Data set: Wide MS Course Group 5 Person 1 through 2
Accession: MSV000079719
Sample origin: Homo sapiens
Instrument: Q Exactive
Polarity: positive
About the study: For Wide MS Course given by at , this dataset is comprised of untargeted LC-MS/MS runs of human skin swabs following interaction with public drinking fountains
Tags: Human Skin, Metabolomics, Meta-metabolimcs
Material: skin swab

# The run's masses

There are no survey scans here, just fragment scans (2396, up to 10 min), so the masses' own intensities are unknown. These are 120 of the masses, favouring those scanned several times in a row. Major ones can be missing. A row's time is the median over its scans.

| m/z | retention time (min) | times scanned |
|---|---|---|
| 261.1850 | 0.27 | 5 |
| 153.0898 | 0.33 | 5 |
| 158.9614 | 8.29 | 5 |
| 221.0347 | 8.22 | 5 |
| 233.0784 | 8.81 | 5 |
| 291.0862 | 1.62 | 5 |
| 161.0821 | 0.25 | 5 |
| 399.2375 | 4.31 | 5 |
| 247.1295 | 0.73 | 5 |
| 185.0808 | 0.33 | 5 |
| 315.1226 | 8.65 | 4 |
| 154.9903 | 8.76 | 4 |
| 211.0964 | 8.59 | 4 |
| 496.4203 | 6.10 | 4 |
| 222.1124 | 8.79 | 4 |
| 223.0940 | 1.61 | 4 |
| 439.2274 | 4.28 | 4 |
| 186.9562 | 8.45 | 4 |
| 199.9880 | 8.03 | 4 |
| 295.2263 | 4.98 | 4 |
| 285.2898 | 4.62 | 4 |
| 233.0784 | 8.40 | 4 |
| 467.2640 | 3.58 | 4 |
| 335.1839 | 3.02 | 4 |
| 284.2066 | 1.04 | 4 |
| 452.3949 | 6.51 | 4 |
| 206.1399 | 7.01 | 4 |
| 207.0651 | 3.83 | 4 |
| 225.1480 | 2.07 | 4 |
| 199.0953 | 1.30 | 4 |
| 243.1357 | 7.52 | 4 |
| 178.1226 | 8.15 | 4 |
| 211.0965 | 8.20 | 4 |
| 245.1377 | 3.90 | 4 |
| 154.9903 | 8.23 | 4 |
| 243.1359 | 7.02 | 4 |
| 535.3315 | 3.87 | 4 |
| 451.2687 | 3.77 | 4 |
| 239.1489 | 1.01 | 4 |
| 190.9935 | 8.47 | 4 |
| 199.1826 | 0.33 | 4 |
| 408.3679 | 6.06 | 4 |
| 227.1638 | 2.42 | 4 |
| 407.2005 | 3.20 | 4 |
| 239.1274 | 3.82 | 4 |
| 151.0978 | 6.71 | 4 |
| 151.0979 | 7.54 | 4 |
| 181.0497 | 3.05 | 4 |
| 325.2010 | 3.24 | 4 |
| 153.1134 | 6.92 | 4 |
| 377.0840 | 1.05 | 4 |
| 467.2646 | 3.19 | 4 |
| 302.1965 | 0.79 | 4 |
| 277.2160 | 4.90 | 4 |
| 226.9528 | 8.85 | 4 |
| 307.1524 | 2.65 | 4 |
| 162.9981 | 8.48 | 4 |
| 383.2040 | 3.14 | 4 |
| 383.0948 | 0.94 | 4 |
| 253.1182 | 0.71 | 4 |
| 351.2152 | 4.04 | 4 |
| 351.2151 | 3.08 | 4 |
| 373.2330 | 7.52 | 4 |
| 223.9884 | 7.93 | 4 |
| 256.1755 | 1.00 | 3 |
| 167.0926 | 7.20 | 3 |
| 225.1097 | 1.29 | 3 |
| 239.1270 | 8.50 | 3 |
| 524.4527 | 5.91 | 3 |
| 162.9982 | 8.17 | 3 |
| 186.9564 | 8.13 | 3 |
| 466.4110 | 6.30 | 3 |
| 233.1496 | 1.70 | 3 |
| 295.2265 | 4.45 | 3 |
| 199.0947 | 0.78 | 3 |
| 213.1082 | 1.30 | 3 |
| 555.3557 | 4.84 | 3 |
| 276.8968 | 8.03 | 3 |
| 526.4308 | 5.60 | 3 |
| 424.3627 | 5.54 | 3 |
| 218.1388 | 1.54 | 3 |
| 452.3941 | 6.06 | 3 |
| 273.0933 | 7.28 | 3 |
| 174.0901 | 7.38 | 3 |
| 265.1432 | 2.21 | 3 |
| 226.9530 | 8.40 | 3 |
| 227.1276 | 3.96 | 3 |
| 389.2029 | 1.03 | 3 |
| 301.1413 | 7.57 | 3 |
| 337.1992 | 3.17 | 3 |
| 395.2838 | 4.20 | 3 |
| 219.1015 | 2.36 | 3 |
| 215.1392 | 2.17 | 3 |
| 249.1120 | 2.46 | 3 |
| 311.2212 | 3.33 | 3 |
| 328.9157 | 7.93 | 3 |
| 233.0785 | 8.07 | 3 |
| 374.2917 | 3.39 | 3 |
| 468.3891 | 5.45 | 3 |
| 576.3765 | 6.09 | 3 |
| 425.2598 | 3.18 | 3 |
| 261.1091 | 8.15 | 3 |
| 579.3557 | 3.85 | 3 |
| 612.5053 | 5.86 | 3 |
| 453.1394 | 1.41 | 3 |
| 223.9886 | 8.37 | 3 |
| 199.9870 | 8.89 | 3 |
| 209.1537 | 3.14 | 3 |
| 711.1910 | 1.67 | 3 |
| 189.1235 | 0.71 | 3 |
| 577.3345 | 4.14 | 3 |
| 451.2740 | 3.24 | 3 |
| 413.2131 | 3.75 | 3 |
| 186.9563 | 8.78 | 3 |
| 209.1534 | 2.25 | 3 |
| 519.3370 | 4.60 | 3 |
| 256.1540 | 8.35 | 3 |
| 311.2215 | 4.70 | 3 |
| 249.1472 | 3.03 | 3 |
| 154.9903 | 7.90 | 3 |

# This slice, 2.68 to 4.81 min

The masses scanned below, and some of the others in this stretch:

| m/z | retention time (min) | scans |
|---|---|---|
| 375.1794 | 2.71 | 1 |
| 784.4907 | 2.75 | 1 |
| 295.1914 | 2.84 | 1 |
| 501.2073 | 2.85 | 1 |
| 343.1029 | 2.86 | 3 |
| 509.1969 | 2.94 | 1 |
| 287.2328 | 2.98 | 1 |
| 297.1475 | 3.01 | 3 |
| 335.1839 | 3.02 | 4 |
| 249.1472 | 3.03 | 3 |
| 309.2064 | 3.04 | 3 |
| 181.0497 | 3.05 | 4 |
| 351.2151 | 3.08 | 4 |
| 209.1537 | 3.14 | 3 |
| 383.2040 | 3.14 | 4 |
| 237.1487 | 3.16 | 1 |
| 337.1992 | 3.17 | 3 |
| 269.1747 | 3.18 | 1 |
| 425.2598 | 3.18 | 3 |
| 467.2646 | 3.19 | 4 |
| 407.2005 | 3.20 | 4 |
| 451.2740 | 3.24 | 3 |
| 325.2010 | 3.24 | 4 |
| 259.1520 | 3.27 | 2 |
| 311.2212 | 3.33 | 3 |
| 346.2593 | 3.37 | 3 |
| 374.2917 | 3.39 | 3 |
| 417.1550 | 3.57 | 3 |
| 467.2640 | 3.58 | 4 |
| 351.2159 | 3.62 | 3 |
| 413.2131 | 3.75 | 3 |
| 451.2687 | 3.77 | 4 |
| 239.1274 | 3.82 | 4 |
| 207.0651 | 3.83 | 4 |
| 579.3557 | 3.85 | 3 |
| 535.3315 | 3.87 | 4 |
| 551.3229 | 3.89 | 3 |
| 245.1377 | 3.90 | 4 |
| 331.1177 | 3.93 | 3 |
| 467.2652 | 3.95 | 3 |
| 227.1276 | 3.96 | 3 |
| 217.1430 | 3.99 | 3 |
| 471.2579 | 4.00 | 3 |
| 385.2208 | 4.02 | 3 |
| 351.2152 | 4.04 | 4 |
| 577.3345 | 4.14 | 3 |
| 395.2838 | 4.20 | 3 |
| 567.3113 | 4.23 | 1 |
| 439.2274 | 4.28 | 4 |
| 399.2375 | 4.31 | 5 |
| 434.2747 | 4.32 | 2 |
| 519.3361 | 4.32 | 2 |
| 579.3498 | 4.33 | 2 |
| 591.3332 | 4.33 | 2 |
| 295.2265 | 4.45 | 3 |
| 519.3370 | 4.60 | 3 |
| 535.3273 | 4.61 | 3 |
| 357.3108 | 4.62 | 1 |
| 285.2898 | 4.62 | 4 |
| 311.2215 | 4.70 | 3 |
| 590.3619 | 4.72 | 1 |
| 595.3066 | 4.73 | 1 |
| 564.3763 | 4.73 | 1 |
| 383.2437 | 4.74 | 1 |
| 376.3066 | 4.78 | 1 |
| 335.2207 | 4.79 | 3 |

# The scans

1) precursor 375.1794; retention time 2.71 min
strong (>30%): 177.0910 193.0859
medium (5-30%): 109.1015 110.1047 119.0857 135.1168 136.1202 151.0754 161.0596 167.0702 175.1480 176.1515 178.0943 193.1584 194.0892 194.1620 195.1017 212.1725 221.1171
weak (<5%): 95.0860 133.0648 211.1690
C21H27O6+; most likely C21H26O6 as [M+H]+. No structure assigned.
Peaks: m/z 95.0860 C7H11+; m/z 109.1015 C8H13+; m/z 119.0857 C9H11+; m/z 133.0648 C9H9O+; m/z 135.1168 C10H15+; m/z 151.0754 C9H11O2+; m/z 161.0596 C10H9O2+; m/z 167.0702 C9H11O3+; m/z 175.1480 C13H19+; m/z 177.0910 C11H13O2+; m/z 193.0859 C11H13O3+; m/z 193.1584 C13H21O+; m/z 195.1017 C11H15O3+; m/z 211.1690 C13H23O2+; m/z 221.1171 C13H17O3+

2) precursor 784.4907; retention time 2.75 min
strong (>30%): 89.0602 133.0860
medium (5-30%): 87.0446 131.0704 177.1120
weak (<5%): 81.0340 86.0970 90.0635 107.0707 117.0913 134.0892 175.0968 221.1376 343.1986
[M+NH4]+ of C34H70O18, probably HO-PEG17-OH, OCCOCCOCCOCCOCCOCCOCCOCCOCCOCCOCCOCCOCCOCCOCCOCCOCCO. Likely class: Organooxygen compounds.
Chance of each structure for C34H70O18 [M+NH4]+: HO-PEG17-OH, OCCOCCOCCOCCOCCOCCOCCOCCOCCOCCOCCOCCOCCOCCOCCOCCOCCO, p=0.86; other, p=0.14
Peaks: m/z 87.0446 C4H7O2+; m/z 89.0602 C4H9O2+ from *CCOCCO; m/z 131.0704 C6H11O3+; m/z 133.0860 C6H13O3+ from *CCOCCOCCO; m/z 175.0968 C8H15O4+; m/z 177.1120 C8H17O4+ from *CCOCCOCCOCCO

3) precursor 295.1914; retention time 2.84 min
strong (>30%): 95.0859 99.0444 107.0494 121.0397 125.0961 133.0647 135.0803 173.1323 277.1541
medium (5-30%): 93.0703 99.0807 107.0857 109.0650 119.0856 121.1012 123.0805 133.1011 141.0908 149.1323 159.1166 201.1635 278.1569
C17H27O4+; most likely C17H26O4 as [M+H]+. No structure assigned.
Peaks: m/z 93.0703 C7H9+; m/z 95.0859 C7H11+; m/z 99.0444 C5H7O2+; m/z 99.0807 C6H11O+; m/z 107.0494 C7H7O+; m/z 107.0857 C8H11+; m/z 109.0650 C7H9O+; m/z 119.0856 C9H11+; m/z 121.1012 C9H13+; m/z 125.0961 C8H13O+; m/z 133.0647 C9H9O+; m/z 133.1011 C10H13+; m/z 135.0803 C9H11O+; m/z 141.0908 C8H13O2+; m/z 149.1323 C11H17+; m/z 159.1166 C12H15+; m/z 173.1323 C13H17+; m/z 201.1635 C15H21+ (loss of C2H6O4)

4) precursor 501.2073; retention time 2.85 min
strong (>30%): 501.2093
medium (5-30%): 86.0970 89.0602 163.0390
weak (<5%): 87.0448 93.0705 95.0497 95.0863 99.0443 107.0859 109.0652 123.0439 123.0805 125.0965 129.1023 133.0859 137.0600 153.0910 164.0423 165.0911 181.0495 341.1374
Fragments with one fitting formula: 133.0859 C6H13O3+, 129.1023 C6H13N2O+, 125.0965 C8H13O+, 109.0652 C7H9O+, 107.0859 C8H11+, 99.0443 C5H7O2+, 95.0863 C7H11+, 95.0497 C6H7O+, 93.0705 C7H9+, 89.0602 C4H9O2+, 87.0448 C4H7O2+, 86.0970 C5H12N+. Candidate ion formulas, none certain: C22H33N2O11+, score 0.39.

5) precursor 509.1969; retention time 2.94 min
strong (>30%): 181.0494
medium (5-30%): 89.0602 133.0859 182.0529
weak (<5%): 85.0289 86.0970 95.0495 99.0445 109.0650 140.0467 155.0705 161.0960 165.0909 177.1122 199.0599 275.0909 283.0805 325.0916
Candidate ion formulas, none certain: C20H33N2O13+, score 0.60. If right, neutral C20H32N2O13, [M+H]+. If C20H33N2O13+: fragment formulas: 199.0599 C9H11O5+, 181.0494 C9H9O4+, 133.0859 C6H13O3+, 89.0602 C4H9O2+.

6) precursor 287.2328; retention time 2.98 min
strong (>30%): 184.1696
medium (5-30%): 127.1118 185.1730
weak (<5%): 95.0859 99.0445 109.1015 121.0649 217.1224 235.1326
[M+H]+ of C15H30N2O3, probably carboxymethyl-dimethyl-[3-(octanoylamino)propyl]azanium, CCCCCCCC(=O)NCCC[N+](C)(C)CC(=O)[O-]. Likely class: Carboxylic acids and derivatives.
Chance of each structure for C15H30N2O3 [M+H]+: carboxymethyl-dimethyl-[3-(octanoylamino)propyl]azanium, CCCCCCCC(=O)NCCC[N+](C)(C)CC(=O)[O-], p=0.74; other, p=0.26
Peaks: m/z 127.1118 C8H15O+ from *C(=O)CCCCCCC; m/z 184.1696 C11H22NO+ from *CCCNC(=O)CCCCCCC

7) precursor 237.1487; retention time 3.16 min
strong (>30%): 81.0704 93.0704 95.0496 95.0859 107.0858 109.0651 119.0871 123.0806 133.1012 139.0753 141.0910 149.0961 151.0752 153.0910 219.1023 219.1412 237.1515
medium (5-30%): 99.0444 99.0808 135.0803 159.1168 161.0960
Fragments with one fitting formula: 159.1168 C12H15+, 141.0910 C8H13O2+, 133.1012 C10H13+, 109.0651 C7H9O+, 107.0858 C8H11+, 99.0808 C6H11O+, 99.0444 C5H7O2+, 95.0859 C7H11+, 95.0496 C6H7O+, 93.0704 C7H9+, 81.0704 C6H9+.

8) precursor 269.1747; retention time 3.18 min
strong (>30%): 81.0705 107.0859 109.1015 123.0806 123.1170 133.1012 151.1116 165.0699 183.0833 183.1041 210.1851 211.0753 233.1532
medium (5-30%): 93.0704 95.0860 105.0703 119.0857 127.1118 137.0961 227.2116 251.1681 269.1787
Composition C15H25O4+; not identified further.
Peaks: m/z 81.0705 C6H9+; m/z 93.0704 C7H9+; m/z 95.0860 C7H11+; m/z 105.0703 C8H9+; m/z 107.0859 C8H11+; m/z 109.1015 C8H13+; m/z 119.0857 C9H11+; m/z 123.1170 C9H15+; m/z 127.1118 C8H15O+; m/z 133.1012 C10H13+; m/z 137.0961 C9H13O+; m/z 151.1116 C10H15O+; m/z 233.1532 C15H21O2+ (loss of 2 H2O)

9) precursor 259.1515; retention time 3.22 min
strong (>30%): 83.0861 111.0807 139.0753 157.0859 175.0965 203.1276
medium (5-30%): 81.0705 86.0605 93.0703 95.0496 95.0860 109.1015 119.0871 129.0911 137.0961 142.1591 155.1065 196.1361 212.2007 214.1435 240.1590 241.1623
Fragments with one fitting formula: 109.1015 C8H13+, 95.0860 C7H11+, 93.0703 C7H9+, 86.0605 C4H8NO+, 83.0861 C6H11+, 81.0705 C6H9+.

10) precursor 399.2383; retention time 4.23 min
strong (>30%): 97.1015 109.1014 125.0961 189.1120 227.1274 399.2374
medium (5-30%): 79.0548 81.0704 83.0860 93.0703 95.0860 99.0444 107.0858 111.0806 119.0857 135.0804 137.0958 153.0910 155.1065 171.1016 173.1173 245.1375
C21H35O7+; most likely C21H34O7 as [M+H]+. No structure assigned.
Peaks: m/z 79.0548 C6H7+; m/z 81.0704 C6H9+; m/z 83.0860 C6H11+; m/z 93.0703 C7H9+; m/z 95.0860 C7H11+; m/z 97.1015 C7H13+; m/z 99.0444 C5H7O2+; m/z 107.0858 C8H11+; m/z 109.1014 C8H13+; m/z 111.0806 C7H11O+; m/z 119.0857 C9H11+; m/z 125.0961 C8H13O+; m/z 135.0804 C9H11O+; m/z 137.0958 C9H13O+; m/z 153.0910 C9H13O2+; m/z 155.1065 C9H15O2+; m/z 171.1016 C9H15O3+; m/z 173.1173 C9H17O3+; m/z 189.1120 C9H17O4+; m/z 227.1274 C12H19O4+; m/z 245.1375 C12H21O5+; m/z 399.2374 C21H35O7+ precursor

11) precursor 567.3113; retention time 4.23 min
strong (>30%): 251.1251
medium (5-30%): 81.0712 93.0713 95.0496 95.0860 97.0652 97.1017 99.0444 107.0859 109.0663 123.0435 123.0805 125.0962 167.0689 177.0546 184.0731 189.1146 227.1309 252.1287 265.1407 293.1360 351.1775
Best ion formula, uncertain: C28H48NaO10+. The call may need more than this one scan.
Peaks: m/z 95.0496 C6H7O+; m/z 95.0860 C7H11+; m/z 97.0652 C6H9O+; m/z 97.1017 C7H13+; m/z 99.0444 C5H7O2+; m/z 107.0859 C8H11+; m/z 123.0435 C7H7O2+; m/z 125.0962 C8H13O+; m/z 177.0546 C10H9O3+; m/z 251.1251 C12H20NaO4+; m/z 265.1407 C13H22NaO4+; m/z 293.1360 C14H22NaO5+; m/z 351.1775 C17H28NaO6+

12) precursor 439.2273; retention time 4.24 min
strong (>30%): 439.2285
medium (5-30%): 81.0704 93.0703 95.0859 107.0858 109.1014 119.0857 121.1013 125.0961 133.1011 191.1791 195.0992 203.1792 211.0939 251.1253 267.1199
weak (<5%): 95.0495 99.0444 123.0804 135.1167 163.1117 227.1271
C21H36NaO8+; most likely C21H36O8 as [M+Na]+. No structure assigned. A better scan would help confirm this.
Peaks: m/z 81.0704 C6H9+; m/z 93.0703 C7H9+; m/z 95.0495 C6H7O+; m/z 95.0859 C7H11+; m/z 99.0444 C5H7O2+; m/z 107.0858 C8H11+; m/z 109.1014 C8H13+; m/z 119.0857 C9H11+; m/z 121.1013 C9H13+; m/z 125.0961 C8H13O+; m/z 133.1011 C10H13+; m/z 135.1167 C10H15+; m/z 163.1117 C11H15O+; m/z 191.1791 C14H23+; m/z 195.0992 C9H16NaO3+; m/z 203.1792 C15H23+; m/z 211.0939 C9H16NaO4+; m/z 227.1271 C12H19O4+; m/z 251.1253 C12H20NaO4+; m/z 267.1199 C12H20NaO5+; m/z 439.2285 C21H36NaO8+ precursor

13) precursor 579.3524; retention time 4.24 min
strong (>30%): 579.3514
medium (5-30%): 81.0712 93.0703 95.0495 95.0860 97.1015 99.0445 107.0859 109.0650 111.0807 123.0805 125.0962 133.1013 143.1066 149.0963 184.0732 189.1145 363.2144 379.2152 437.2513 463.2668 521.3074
Fragments with one fitting formula: 149.0963 C10H13O+, 143.1066 C8H15O2+, 133.1013 C10H13+, 125.0962 C8H13O+, 111.0807 C7H11O+, 109.0650 C7H9O+, 107.0859 C8H11+, 99.0445 C5H7O2+, 97.1015 C7H13+, 95.0860 C7H11+, 95.0495 C6H7O+, 93.0703 C7H9+.

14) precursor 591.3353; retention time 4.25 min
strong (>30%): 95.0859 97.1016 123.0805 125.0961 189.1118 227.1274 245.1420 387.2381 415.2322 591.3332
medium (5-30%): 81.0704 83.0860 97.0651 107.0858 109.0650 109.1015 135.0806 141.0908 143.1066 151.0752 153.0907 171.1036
Fragments with one fitting formula: 135.0806 C9H11O+, 125.0961 C8H13O+, 109.1015 C8H13+, 109.0650 C7H9O+, 107.0858 C8H11+, 97.1016 C7H13+, 97.0651 C6H9O+, 95.0859 C7H11+, 83.0860 C6H11+, 81.0704 C6H9+.

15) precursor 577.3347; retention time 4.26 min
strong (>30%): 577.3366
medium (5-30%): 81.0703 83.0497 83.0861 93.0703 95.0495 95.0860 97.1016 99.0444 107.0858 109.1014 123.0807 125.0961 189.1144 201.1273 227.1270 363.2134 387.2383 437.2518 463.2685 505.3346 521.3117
Fragments with one fitting formula: 125.0961 C8H13O+, 109.1014 C8H13+, 107.0858 C8H11+, 99.0444 C5H7O2+, 97.1016 C7H13+, 95.0860 C7H11+, 95.0495 C6H7O+, 93.0703 C7H9+, 83.0861 C6H11+, 83.0497 C5H7O+, 81.0703 C6H9+. Candidate ion formulas, none certain: C30H50NaO9+, score 0.15.

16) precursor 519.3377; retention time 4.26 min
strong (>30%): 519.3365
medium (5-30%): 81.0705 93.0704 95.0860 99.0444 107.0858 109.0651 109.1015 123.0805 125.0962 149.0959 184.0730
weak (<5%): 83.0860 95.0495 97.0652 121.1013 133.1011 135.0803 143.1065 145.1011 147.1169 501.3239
Fragments with one fitting formula: 147.1169 C11H15+, 145.1011 C11H13+, 133.1011 C10H13+, 125.0962 C8H13O+, 121.1013 C9H13+, 109.1015 C8H13+, 109.0651 C7H9O+, 107.0858 C8H11+, 99.0444 C5H7O2+, 97.0652 C6H9O+, 95.0860 C7H11+, 95.0495 C6H7O+, 93.0704 C7H9+, 83.0860 C6H11+, 81.0705 C6H9+.

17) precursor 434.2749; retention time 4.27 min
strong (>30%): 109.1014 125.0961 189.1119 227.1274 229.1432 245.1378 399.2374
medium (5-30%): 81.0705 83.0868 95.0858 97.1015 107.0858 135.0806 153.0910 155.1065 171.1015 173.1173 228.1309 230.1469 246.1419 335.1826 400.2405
C21H40NO8+; most likely C21H36O8 as [M+NH4]+. No structure assigned.
Peaks: m/z 81.0705 C6H9+; m/z 95.0858 C7H11+; m/z 97.1015 C7H13+; m/z 107.0858 C8H11+; m/z 109.1014 C8H13+; m/z 125.0961 C8H13O+; m/z 135.0806 C9H11O+; m/z 153.0910 C9H13O2+; m/z 155.1065 C9H15O2+; m/z 171.1015 C9H15O3+; m/z 173.1173 C9H17O3+; m/z 189.1119 C9H17O4+; m/z 227.1274 C12H19O4+; m/z 229.1432 C12H21O4+; m/z 245.1378 C12H21O5+; m/z 399.2374 C21H35O7+ (loss of H2O + NH3)

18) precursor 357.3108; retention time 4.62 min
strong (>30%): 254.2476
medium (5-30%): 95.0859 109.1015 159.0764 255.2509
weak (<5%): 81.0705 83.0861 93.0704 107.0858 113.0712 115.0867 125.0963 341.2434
C20H41N2O3+; most likely C20H40N2O3 as [M+H]+. No structure assigned. Likely class: Carboxylic acids and derivatives.
Peaks: m/z 95.0859 C7H11+; m/z 109.1015 C8H13+; m/z 159.0764 C6H11N2O3+; m/z 254.2476 C16H32NO+

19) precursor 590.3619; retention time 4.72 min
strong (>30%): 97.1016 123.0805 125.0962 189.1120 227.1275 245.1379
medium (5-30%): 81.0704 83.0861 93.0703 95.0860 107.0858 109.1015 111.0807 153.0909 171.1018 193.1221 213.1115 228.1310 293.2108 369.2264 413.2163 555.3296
Fragments with one fitting formula: 171.1018 C9H15O3+, 125.0962 C8H13O+, 111.0807 C7H11O+, 109.1015 C8H13+, 107.0858 C8H11+, 97.1016 C7H13+, 95.0860 C7H11+, 93.0703 C7H9+, 83.0861 C6H11+, 81.0704 C6H9+.

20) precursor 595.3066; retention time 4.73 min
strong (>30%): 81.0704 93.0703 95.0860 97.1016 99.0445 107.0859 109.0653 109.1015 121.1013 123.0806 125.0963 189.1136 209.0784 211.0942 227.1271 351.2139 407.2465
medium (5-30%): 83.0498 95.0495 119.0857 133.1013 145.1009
Fragments with one fitting formula: 145.1009 C11H13+, 133.1013 C10H13+, 125.0963 C8H13O+, 121.1013 C9H13+, 119.0857 C9H11+, 109.1015 C8H13+, 109.0653 C7H9O+, 107.0859 C8H11+, 99.0445 C5H7O2+, 97.1016 C7H13+, 95.0860 C7H11+, 95.0495 C6H7O+, 93.0703 C7H9+, 83.0498 C5H7O+, 81.0704 C6H9+.

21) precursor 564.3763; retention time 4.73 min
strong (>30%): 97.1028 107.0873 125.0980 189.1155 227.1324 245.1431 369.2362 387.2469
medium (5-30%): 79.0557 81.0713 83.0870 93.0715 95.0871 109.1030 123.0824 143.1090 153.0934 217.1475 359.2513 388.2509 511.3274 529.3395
Composition C28H54NO10+; not identified further. A better scan would help confirm this.

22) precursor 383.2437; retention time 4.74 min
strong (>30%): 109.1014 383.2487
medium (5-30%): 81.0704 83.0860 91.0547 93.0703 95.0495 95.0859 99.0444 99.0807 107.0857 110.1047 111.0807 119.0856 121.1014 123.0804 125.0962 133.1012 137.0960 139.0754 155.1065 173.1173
Best ion formula, uncertain: C21H35O6+.
Peaks: m/z 81.0704 C6H9+; m/z 83.0860 C6H11+; m/z 91.0547 C7H7+; m/z 93.0703 C7H9+; m/z 95.0495 C6H7O+; m/z 95.0859 C7H11+; m/z 99.0444 C5H7O2+; m/z 99.0807 C6H11O+; m/z 107.0857 C8H11+; m/z 109.1014 C8H13+; m/z 111.0807 C7H11O+; m/z 119.0856 C9H11+; m/z 121.1014 C9H13+; m/z 125.0962 C8H13O+; m/z 133.1012 C10H13+; m/z 137.0960 C9H13O+; m/z 139.0754 C8H11O2+; m/z 155.1065 C9H15O2+; m/z 173.1173 C9H17O3+

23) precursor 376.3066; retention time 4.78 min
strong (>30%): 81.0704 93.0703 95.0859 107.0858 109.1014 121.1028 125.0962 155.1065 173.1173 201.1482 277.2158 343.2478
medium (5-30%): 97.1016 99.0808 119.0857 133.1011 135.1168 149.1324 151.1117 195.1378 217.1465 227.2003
C20H42NO5+; most likely C20H38O5 as [M+NH4]+. No structure assigned.
Peaks: m/z 81.0704 C6H9+; m/z 93.0703 C7H9+; m/z 95.0859 C7H11+; m/z 97.1016 C7H13+; m/z 99.0808 C6H11O+; m/z 107.0858 C8H11+; m/z 109.1014 C8H13+; m/z 119.0857 C9H11+; m/z 125.0962 C8H13O+; m/z 133.1011 C10H13+; m/z 135.1168 C10H15+; m/z 149.1324 C11H17+; m/z 151.1117 C10H15O+; m/z 155.1065 C9H15O2+; m/z 173.1173 C9H17O3+; m/z 195.1378 C12H19O2+; m/z 201.1482 C11H21O3+; m/z 227.2003 C14H27O2+; m/z 277.2158 C18H29O2+

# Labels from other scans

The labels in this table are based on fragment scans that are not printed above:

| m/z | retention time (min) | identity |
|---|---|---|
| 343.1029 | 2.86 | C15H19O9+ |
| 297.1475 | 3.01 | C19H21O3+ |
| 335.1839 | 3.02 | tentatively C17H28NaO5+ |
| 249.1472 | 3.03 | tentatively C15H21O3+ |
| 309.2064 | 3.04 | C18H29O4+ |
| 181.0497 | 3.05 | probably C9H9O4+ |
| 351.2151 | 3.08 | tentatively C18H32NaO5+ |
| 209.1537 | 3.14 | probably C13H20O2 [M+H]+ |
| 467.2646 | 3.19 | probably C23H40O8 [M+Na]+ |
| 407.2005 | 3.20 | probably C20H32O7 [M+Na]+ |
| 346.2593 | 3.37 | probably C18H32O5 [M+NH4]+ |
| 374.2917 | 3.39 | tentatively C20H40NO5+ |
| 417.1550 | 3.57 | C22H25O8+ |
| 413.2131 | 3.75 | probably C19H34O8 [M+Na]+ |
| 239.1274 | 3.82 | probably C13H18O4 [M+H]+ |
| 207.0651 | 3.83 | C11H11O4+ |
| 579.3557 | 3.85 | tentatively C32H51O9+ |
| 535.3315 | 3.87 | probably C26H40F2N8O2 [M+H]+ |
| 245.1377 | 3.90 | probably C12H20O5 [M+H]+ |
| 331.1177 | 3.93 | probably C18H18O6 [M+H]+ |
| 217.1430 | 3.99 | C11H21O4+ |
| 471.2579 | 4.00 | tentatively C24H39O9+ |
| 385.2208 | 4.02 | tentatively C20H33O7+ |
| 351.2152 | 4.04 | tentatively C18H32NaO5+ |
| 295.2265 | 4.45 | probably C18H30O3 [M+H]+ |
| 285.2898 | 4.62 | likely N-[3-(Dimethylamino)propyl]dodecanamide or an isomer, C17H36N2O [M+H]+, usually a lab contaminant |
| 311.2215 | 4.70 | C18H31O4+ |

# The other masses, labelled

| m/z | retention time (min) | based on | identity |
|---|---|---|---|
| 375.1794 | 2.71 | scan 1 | probably C21H26O6 [M+H]+ |
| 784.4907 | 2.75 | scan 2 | likely HO-PEG17-OH, C34H70O18 [M+NH4]+, usually a lab contaminant |
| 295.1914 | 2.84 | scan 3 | probably C17H26O4 [M+H]+ |
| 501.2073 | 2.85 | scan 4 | unassigned |
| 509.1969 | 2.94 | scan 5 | unassigned |
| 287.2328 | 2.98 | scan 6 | likely carboxymethyl-dimethyl-[3-(octanoylamino)propyl]azanium, C15H30N2O3 [M+H]+, usually a lab contaminant |
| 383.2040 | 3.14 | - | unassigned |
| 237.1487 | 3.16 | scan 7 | unassigned |
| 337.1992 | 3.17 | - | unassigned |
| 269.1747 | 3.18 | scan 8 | C15H25O4+ |
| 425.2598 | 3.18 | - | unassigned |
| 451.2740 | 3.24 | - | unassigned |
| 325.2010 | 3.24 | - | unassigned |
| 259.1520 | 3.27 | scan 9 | unassigned |
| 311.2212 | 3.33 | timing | probably [M+H-H2O]+ of the molecule that gives 346.2593 (C18H32O5) |
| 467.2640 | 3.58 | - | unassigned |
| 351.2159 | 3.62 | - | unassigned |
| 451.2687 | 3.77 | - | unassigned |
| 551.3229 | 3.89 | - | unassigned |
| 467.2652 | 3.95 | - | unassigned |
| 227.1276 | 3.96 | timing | probably [M+H-H2O]+ of the molecule that gives 245.1377 (C12H20O5) |
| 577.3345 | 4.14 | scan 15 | unassigned |
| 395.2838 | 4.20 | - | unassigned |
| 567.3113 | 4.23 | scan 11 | tentatively C28H48NaO10+ |
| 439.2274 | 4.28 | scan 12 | probably C21H36O8 [M+Na]+ |
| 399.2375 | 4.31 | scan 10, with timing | probably [M+H-H2O]+ of the molecule that gives 434.2747 (C21H36O8) |
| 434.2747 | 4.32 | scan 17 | probably C21H36O8 [M+NH4]+ |
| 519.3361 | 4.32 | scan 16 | unassigned |
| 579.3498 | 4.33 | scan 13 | unassigned |
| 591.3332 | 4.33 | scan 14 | unassigned |
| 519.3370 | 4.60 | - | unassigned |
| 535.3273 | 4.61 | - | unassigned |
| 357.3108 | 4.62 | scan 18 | probably C20H40N2O3 [M+H]+ |
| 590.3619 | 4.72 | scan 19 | unassigned |
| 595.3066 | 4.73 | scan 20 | unassigned |
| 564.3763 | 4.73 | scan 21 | probably C28H54NO10+ |
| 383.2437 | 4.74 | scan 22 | tentatively C21H35O6+ |
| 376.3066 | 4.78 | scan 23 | probably C20H38O5 [M+NH4]+ |
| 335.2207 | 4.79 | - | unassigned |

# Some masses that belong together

- At 3.37 min, 2 masses probably come from one molecule, C18H32O5: 346.2593 [M+NH4]+ and 311.2212 [M+H-H2O]+.
- At 3.90 min, 2 masses probably come from one molecule, C12H20O5: 245.1377 [M+H]+ and 227.1276 [M+H-H2O]+.
- At 4.32 min, 2 masses probably come from one molecule, C21H36O8: 434.2747 [M+NH4]+ and 399.2375 [M+H-H2O]+.